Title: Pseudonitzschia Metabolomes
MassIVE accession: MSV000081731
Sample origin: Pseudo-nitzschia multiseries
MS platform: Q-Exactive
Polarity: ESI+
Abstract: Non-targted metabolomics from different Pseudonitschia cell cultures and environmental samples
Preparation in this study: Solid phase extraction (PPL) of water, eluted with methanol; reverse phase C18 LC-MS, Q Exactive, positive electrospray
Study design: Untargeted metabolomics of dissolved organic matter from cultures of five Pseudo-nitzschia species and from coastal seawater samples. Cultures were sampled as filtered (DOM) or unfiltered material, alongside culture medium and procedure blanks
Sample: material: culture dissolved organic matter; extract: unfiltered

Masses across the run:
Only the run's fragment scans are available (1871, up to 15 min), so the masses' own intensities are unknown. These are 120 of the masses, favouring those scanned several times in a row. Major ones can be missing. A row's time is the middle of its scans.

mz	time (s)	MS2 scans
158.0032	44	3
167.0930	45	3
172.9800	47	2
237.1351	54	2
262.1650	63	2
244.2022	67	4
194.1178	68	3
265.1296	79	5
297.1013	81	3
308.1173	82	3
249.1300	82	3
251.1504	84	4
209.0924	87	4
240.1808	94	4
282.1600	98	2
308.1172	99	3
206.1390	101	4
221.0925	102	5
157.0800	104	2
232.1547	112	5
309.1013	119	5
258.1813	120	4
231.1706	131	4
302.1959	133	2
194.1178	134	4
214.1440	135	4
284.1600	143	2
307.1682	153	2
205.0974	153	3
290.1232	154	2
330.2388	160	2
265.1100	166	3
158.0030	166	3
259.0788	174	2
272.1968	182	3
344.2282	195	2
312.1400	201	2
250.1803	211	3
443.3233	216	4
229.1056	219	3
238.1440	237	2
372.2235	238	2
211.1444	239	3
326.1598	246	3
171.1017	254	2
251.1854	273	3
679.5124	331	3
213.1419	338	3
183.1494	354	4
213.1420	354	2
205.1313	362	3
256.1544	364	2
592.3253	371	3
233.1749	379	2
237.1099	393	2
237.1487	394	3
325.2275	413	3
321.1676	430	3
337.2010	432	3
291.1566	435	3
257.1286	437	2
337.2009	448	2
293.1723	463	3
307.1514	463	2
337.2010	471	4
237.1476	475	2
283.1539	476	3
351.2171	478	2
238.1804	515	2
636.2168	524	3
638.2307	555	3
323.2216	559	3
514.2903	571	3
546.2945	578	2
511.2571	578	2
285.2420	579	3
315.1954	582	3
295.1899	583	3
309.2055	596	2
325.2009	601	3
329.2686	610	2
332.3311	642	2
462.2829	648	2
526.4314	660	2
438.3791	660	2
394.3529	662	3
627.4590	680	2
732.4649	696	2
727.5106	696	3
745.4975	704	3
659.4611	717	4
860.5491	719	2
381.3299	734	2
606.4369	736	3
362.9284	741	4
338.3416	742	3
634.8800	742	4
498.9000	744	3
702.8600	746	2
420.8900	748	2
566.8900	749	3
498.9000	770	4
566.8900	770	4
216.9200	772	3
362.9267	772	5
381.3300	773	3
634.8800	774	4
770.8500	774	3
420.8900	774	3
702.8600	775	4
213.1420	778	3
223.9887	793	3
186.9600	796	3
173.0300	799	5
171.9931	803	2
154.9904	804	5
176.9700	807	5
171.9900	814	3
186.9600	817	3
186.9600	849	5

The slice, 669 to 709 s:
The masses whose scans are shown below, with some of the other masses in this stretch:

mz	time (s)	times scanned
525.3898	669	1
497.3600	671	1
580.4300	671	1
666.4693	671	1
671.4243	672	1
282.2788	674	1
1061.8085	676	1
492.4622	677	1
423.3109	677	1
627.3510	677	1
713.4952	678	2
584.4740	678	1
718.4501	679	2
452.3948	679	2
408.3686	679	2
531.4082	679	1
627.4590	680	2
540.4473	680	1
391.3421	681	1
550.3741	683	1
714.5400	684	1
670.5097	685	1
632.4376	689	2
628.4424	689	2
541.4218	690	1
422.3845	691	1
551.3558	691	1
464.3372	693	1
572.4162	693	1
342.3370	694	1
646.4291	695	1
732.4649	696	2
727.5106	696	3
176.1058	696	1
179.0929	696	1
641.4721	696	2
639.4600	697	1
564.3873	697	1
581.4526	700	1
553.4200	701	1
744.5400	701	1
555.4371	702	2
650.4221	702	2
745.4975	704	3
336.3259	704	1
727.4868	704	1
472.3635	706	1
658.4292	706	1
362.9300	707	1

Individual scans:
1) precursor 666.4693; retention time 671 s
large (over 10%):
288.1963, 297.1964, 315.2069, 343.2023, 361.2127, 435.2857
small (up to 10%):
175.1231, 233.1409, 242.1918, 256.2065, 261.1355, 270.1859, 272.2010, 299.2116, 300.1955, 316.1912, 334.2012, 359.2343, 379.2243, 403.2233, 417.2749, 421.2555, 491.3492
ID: The ion is best explained as C36H64N3O8+.
Peaks:
- 435.2857 C24H39N2O5+
- 417.2749 C24H37N2O4+
- 379.2243 C20H31N2O5+
- 361.2127 C20H29N2O4+
- 359.2343 C21H31N2O3+
- 343.2023 C20H27N2O3+
- 316.1912 C19H26NO3+
- 315.2069 C19H27N2O2+
- 300.1955 C19H26NO2+
- 299.2116 C19H27N2O+
- 297.1964 C19H25N2O+
- 288.1963 C18H26NO2+
- 272.2010 C18H26NO+
- 270.1859 C18H24NO+
- 256.2065 C18H26N+

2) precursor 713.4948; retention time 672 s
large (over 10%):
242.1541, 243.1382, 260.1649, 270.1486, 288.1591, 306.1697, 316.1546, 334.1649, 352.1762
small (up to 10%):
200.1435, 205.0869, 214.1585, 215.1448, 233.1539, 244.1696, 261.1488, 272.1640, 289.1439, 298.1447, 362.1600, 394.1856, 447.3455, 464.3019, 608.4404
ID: Ranked ion formulas (unconfirmed): C38H69N2O10+ 0.28.

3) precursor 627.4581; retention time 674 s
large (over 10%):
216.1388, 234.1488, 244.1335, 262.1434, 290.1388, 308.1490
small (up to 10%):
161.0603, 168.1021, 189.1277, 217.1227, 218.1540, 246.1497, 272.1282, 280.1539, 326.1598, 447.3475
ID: Ranked ion formulas (unconfirmed): C34H63N2O8+ 0.63. Assuming C34H63N2O8+: fragment formulas: 326.1598 C16H24NO6+, 308.1490 C16H22NO5+, 290.1388 C16H20NO4+, 280.1539 C15H22NO4+, 272.1282 C16H18NO3+, 262.1434 C15H20NO3+, 244.1335 C15H18NO2+, 234.1488 C14H20NO2+, 216.1388 C14H18NO+.

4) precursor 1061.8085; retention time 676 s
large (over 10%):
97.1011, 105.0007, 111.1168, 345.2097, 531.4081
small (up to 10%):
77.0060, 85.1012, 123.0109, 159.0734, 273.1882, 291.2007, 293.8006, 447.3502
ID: Best ion formula, uncertain: C60H117O10S2+.
Peaks:
- 345.2097 C18H33O4S+
- 123.0109 C3H7O3S+
- 111.1168 C8H15+
- 105.0007 C3H5O2S+
- 97.1011 C7H13+
- 85.1012 C6H13+

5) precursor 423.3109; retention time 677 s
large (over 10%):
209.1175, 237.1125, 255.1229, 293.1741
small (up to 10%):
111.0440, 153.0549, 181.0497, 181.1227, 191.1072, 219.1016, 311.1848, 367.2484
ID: The ion is C25H43O5+.
Peaks:
- 367.2484 C21H35O5+ (loss of C4H8)
- 293.1741 C17H25O4+ (loss of C8H18O)
- 255.1229 C13H19O5+ (loss of C12H24)
- 237.1125 C13H17O4+ (loss of C12H26O)
- 209.1175 C12H17O3+
- 191.1072 C12H15O2+
- 181.0497 C9H9O4+
- 153.0549 C8H9O3+

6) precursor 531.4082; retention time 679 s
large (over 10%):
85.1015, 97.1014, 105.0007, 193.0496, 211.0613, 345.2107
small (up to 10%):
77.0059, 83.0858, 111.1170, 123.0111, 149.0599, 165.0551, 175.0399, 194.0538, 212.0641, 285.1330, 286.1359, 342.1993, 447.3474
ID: Ion C30H59O5S+, likely [M+H]+ of C30H58O5S; structure open. Likely class: Carboxylic acids and derivatives.
Peaks:
- 345.2107 C18H33O4S+ (loss of C12H26O)
- 123.0111 C3H7O3S+
- 111.1170 C8H15+
- 105.0007 C3H5O2S+
- 97.1014 C7H13+
- 85.1015 C6H13+
- 77.0059 C2H5OS+

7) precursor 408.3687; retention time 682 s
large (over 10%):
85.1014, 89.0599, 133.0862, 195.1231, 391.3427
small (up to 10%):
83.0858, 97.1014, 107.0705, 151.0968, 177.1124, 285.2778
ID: [M+NH4]+ of C22H46O5; a weak lead is 2-[2-[2-(2-tetradecoxyethoxy)ethoxy]ethoxy]ethanol, CCCCCCCCCCCCCCOCCOCCOCCOCCO or something close to it. Likely class: Organooxygen compounds.
Peaks:
- 391.3427 C22H47O5+ (loss of NH3)
- 195.1231 C8H19O5+
- 151.0968 C6H15O4+
- 107.0705 C4H11O3+
- 85.1014 C6H13+

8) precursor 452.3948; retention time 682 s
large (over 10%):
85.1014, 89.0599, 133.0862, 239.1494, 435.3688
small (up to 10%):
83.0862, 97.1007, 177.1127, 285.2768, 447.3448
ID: [M+NH4]+ of C24H50O6; a weak lead is CCCCCCCCCCCCCCOCCOCCOCCOCCOCCO or something close to it. Likely class: Organooxygen compounds.
Peaks:
- 435.3688 C24H51O6+ (loss of NH3)
- 239.1494 C10H23O6+
- 85.1014 C6H13+

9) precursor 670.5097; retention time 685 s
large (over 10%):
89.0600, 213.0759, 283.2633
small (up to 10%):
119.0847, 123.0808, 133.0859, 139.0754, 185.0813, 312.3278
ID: [M+NH4]+ of C34H68O11; a weak lead is CCCCCCCCCCCCCCCC(=O)OCCOCCOCCOCCOCCOCCOCCOCCOCCO or something close to it. Likely class: Fatty Acyls.
Peaks:
- 283.2633 C18H35O2+
- 213.0759 C10H13O5+
- 133.0859 C6H13O3+
- 89.0600 C4H9O2+

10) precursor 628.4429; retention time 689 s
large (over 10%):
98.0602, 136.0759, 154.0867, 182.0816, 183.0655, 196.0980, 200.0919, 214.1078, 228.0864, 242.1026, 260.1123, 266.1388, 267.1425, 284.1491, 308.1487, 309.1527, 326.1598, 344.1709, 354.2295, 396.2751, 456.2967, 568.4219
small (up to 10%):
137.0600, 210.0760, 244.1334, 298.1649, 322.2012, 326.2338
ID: Ion C34H62NO9+, likely [M+H]+ of C34H61NO9; structure open.
Peaks:
- 568.4219 C32H58NO7+ (loss of C2H4O2)
- 456.2967 C24H42NO7+ (loss of C10H20O2)
- 396.2751 C22H38NO5+
- 344.1709 C16H26NO7+
- 326.2338 C18H32NO4+
- 326.1598 C16H24NO6+
- 322.2012 C18H28NO4+
- 308.1487 C16H22NO5+
- 298.1649 C15H24NO5+
- 284.1491 C14H22NO5+
- 266.1388 C14H20NO4+
- 260.1123 C11H18NO6+
- 244.1334 C15H18NO2+
- 242.1026 C11H16NO5+
- 228.0864 C10H14NO5+
- 214.1078 C10H16NO4+
- 210.0760 C10H12NO4+
- 200.0919 C9H14NO4+
- 196.0980 C10H14NO3+
- 183.0655 C9H11O4+
- 182.0816 C9H12NO3+
- 154.0867 C8H12NO2+
- 137.0600 C8H9O2+
- 136.0759 C8H10NO+
- 98.0602 C5H8NO+

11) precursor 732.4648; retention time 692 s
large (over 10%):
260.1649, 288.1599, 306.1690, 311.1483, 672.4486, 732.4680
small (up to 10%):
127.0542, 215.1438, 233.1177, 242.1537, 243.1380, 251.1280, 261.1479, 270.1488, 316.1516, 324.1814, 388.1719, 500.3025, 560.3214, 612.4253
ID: Fragments with one fitting formula: 127.0542 C10H7+. Ranked ion formulas (unconfirmed): C39H67NNaO10+ 0.39.

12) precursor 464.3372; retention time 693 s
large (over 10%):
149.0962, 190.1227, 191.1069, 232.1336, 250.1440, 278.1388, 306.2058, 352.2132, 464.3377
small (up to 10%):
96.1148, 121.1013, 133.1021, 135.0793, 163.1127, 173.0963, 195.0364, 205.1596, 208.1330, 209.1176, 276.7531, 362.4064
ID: The ion is C27H46NO5+.
Peaks:
- 464.3377 C27H46NO5+ (precursor)
- 352.2132 C19H30NO5+ (loss of C8H16)
- 306.2058 C18H28NO3+ (loss of C9H18O2)
- 278.1388 C15H20NO4+ (loss of C12H26O)
- 250.1440 C14H20NO3+
- 232.1336 C14H18NO2+
- 209.1176 C12H17O3+
- 191.1069 C12H15O2+
- 190.1227 C12H16NO+
- 173.0963 C12H13O+
- 163.1127 C11H15O+
- 149.0962 C10H13O+
- 121.1013 C9H13+

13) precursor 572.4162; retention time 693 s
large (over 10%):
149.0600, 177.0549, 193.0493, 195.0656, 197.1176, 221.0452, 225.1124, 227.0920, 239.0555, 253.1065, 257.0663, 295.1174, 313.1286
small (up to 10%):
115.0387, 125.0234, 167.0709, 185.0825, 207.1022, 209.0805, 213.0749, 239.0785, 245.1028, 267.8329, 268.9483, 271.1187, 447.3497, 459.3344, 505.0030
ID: Ion C31H58NO8+, likely [M+NH4]+ of C31H54O8; structure open.
Peaks:
- 313.1286 C15H21O7+
- 295.1174 C15H19O6+
- 271.1187 C13H19O6+
- 257.0663 C11H13O7+
- 253.1065 C13H17O5+
- 239.0555 C11H11O6+
- 227.0920 C11H15O5+
- 225.1124 C12H17O4+
- 221.0452 C11H9O5+
- 209.0805 C11H13O4+
- 207.1022 C12H15O3+
- 197.1176 C11H17O3+
- 195.0656 C10H11O4+
- 193.0493 C10H9O4+
- 177.0549 C10H9O3+
- 167.0709 C9H11O3+
- 149.0600 C9H9O2+
- 125.0234 C6H5O3+

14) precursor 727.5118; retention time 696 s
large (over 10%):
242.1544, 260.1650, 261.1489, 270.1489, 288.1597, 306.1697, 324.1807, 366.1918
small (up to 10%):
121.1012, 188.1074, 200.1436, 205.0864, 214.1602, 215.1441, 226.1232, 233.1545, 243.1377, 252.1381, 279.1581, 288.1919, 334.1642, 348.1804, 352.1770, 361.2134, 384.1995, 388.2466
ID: Ranked ion formulas (unconfirmed): C39H71N2O10+ 0.21.

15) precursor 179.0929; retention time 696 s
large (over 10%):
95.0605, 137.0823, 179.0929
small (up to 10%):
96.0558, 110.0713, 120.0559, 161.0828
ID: The ion is C8H11N4O+.
Peaks:
- 179.0929 C8H11N4O+ (precursor)
- 137.0823 C6H9N4+ (loss of C2H2O)
- 120.0559 C6H6N3+ (loss of C2H5NO)
- 95.0605 C5H7N2+ (loss of C3H4N2O)

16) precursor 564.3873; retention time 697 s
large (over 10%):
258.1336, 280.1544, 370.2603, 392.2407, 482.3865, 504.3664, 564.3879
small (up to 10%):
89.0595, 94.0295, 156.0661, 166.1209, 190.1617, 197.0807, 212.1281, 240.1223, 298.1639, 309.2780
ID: Ion C30H55NNaO7+, likely [M+Na]+ of C30H55NO7; structure open.
Peaks:
- 564.3879 C30H55NNaO7+ (precursor)
- 504.3664 C28H51NNaO5+ (loss of C2H4O2)
- 392.2407 C20H35NNaO5+ (loss of C10H20O2)
- 370.2603 C20H36NO5+ (loss of C10H19NaO2)
- 298.1639 C13H25NNaO5+
- 280.1544 C15H22NO4+
- 258.1336 C12H20NO5+
- 212.1281 C11H18NO3+
- 197.0807 C10H13O4+
- 166.1209 C8H17NNaO+
- 156.0661 C7H10NO3+
- 94.0295 C5H4NO+

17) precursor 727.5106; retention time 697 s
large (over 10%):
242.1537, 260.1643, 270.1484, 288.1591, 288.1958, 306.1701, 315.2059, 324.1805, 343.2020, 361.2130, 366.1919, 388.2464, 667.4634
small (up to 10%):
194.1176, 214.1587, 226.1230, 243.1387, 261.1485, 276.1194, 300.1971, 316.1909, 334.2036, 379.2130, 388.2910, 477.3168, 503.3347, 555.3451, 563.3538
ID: Ranked ion formulas (unconfirmed): C39H71N2O10+ 0.58. Assuming C39H71N2O10+: assigned product ions: 563.3538 C27H51N2O10+, 503.3347 C25H47N2O8+, 477.3168 C23H45N2O8+, 379.2130 C21H31O6+, 366.1919 C19H28NO6+, 361.2130 C20H29N2O4+, 343.2020 C20H27N2O3+, 324.1805 C17H26NO5+, 316.1909 C19H26NO3+, 306.1701 C17H24NO4+, 300.1971 C19H26NO2+, 288.1958 C18H26NO2+, 288.1591 C17H22NO3+, 270.1484 C17H20NO2+, 261.1485 C16H21O3+, 260.1643 C16H22NO2+, 243.1387 C16H19O2+, 242.1537 C16H20NO+, 226.1230 C15H16NO+, 214.1587 C15H20N+, 194.1176 C11H16NO2+.

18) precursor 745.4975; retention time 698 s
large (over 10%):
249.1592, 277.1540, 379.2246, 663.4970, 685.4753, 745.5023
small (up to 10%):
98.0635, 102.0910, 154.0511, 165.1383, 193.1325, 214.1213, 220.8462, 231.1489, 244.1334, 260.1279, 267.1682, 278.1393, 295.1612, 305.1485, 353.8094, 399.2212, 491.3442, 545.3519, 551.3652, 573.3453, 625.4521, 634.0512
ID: Ion C40H70N2NaO9+, likely [M+Na]+ of C40H70N2O9; structure open.
Peaks:
- 745.5023 C40H70N2NaO9+ (precursor)
- 685.4753 C38H66N2NaO7+ (loss of C2H4O2)
- 663.4970 C38H67N2O7+ (loss of C2H3NaO2)
- 379.2246 C23H32NaO3+
- 278.1393 C15H20NO4+
- 277.1540 C15H21N2O3+
- 267.1682 C12H24N2NaO3+
- 260.1279 C15H18NO3+
- 249.1592 C14H21N2O2+
- 231.1489 C14H19N2O+
- 165.1383 C10H17N2+

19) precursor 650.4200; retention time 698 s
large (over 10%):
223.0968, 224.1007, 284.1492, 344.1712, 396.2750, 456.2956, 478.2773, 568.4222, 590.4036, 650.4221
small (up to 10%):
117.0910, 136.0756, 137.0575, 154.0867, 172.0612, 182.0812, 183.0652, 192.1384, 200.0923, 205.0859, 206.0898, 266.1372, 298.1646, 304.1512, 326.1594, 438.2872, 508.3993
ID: Fragments with one fitting formula: 154.0867 C8H12NO2+, 117.0910 C6H13O2+.

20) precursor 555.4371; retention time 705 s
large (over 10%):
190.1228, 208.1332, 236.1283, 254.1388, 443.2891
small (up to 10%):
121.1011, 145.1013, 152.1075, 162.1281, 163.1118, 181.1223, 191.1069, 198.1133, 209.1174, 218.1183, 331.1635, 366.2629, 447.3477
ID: Best ion formula, uncertain: C31H59N2O6+.
Peaks:
- 254.1388 C13H20NO4+
- 236.1283 C13H18NO3+
- 218.1183 C13H16NO2+
- 209.1174 C12H17O3+
- 208.1332 C12H18NO2+
- 191.1069 C12H15O2+
- 190.1228 C12H16NO+
- 181.1223 C11H17O2+
- 163.1118 C11H15O+
- 162.1281 C11H16N+
- 152.1075 C9H14NO+

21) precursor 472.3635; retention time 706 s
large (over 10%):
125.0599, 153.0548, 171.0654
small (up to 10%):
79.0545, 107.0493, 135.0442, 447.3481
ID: Ion C26H50NO6+, likely [M+NH4]+ of C26H46O6; structure open.
Peaks:
- 171.0654 C8H11O4+
- 153.0548 C8H9O3+
- 135.0442 C8H7O2+
- 125.0599 C7H9O2+

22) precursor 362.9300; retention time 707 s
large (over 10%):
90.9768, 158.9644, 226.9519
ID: Likely salt cluster ion.

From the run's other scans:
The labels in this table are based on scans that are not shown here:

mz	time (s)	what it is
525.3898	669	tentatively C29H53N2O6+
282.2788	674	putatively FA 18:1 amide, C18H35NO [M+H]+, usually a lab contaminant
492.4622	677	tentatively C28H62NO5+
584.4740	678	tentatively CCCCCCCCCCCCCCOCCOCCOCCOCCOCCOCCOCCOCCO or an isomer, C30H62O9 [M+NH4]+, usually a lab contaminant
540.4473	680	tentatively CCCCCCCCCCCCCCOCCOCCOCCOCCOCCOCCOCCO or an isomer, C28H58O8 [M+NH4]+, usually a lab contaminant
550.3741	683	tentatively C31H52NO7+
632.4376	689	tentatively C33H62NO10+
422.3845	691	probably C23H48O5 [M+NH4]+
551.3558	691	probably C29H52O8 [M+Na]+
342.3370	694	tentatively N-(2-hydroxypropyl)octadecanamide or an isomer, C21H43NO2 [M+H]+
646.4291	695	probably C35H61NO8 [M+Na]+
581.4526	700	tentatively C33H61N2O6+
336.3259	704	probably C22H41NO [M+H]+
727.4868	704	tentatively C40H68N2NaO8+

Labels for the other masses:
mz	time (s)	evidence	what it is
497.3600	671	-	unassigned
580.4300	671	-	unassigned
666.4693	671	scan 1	C36H64N3O8+
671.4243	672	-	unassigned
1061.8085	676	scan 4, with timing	probably [2M+H]+ of the molecule that gives 531.4082 (C30H58O5S)
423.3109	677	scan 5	C25H43O5+
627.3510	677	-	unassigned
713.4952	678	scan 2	unassigned
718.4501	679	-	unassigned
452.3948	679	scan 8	tentatively CCCCCCCCCCCCCCOCCOCCOCCOCCOCCO or an isomer, C24H50O6 [M+NH4]+, usually a lab contaminant
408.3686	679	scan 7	tentatively 2-[2-[2-(2-tetradecoxyethoxy)ethoxy]ethoxy]ethanol or an isomer, C22H46O5 [M+NH4]+, usually a lab contaminant
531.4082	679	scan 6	probably C30H58O5S [M+H]+
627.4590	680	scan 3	unassigned
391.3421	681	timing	probably [M+H]+ of the molecule that gives 408.3686 (C22H46O5), usually a lab contaminant
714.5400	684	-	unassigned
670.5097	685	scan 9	tentatively CCCCCCCCCCCCCCCC(=O)OCCOCCOCCOCCOCCOCCOCCOCCOCCO or an isomer, C34H68O11 [M+NH4]+, usually a lab contaminant
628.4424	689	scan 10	probably C34H61NO9 [M+H]+
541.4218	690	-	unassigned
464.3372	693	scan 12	C27H46NO5+
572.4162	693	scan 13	probably C31H54O8 [M+NH4]+
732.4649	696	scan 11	unassigned
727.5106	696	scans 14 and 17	unassigned
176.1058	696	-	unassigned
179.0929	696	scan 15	C8H11N4O+
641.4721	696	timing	probably [M+NH4]+ of the molecule that gives 646.4291 (C35H61NO8)
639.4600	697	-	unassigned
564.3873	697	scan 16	probably C30H55NO7 [M+Na]+
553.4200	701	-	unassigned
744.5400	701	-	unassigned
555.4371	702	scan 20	tentatively C31H59N2O6+
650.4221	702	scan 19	unassigned
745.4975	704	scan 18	probably C40H70N2O9 [M+Na]+
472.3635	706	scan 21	probably C26H46O6 [M+NH4]+
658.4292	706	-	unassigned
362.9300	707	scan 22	probably a salt cluster ion

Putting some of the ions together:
- At 679 s, 2 masses probably come from one molecule, tentatively 2-[2-[2-(2-tetradecoxyethoxy)ethoxy]ethoxy]ethanol or an isomer (C22H46O5), usually a lab contaminant: 408.3686 [M+NH4]+ and 391.3421 [M+H]+.
- At 679 s, 2 masses probably come from one molecule, C30H58O5S: 531.4082 [M+H]+ and 1061.8085 [2M+H]+.
- At 695 s, 2 masses probably come from one molecule, C35H61NO8: 646.4291 [M+Na]+ and 641.4721 [M+NH4]+.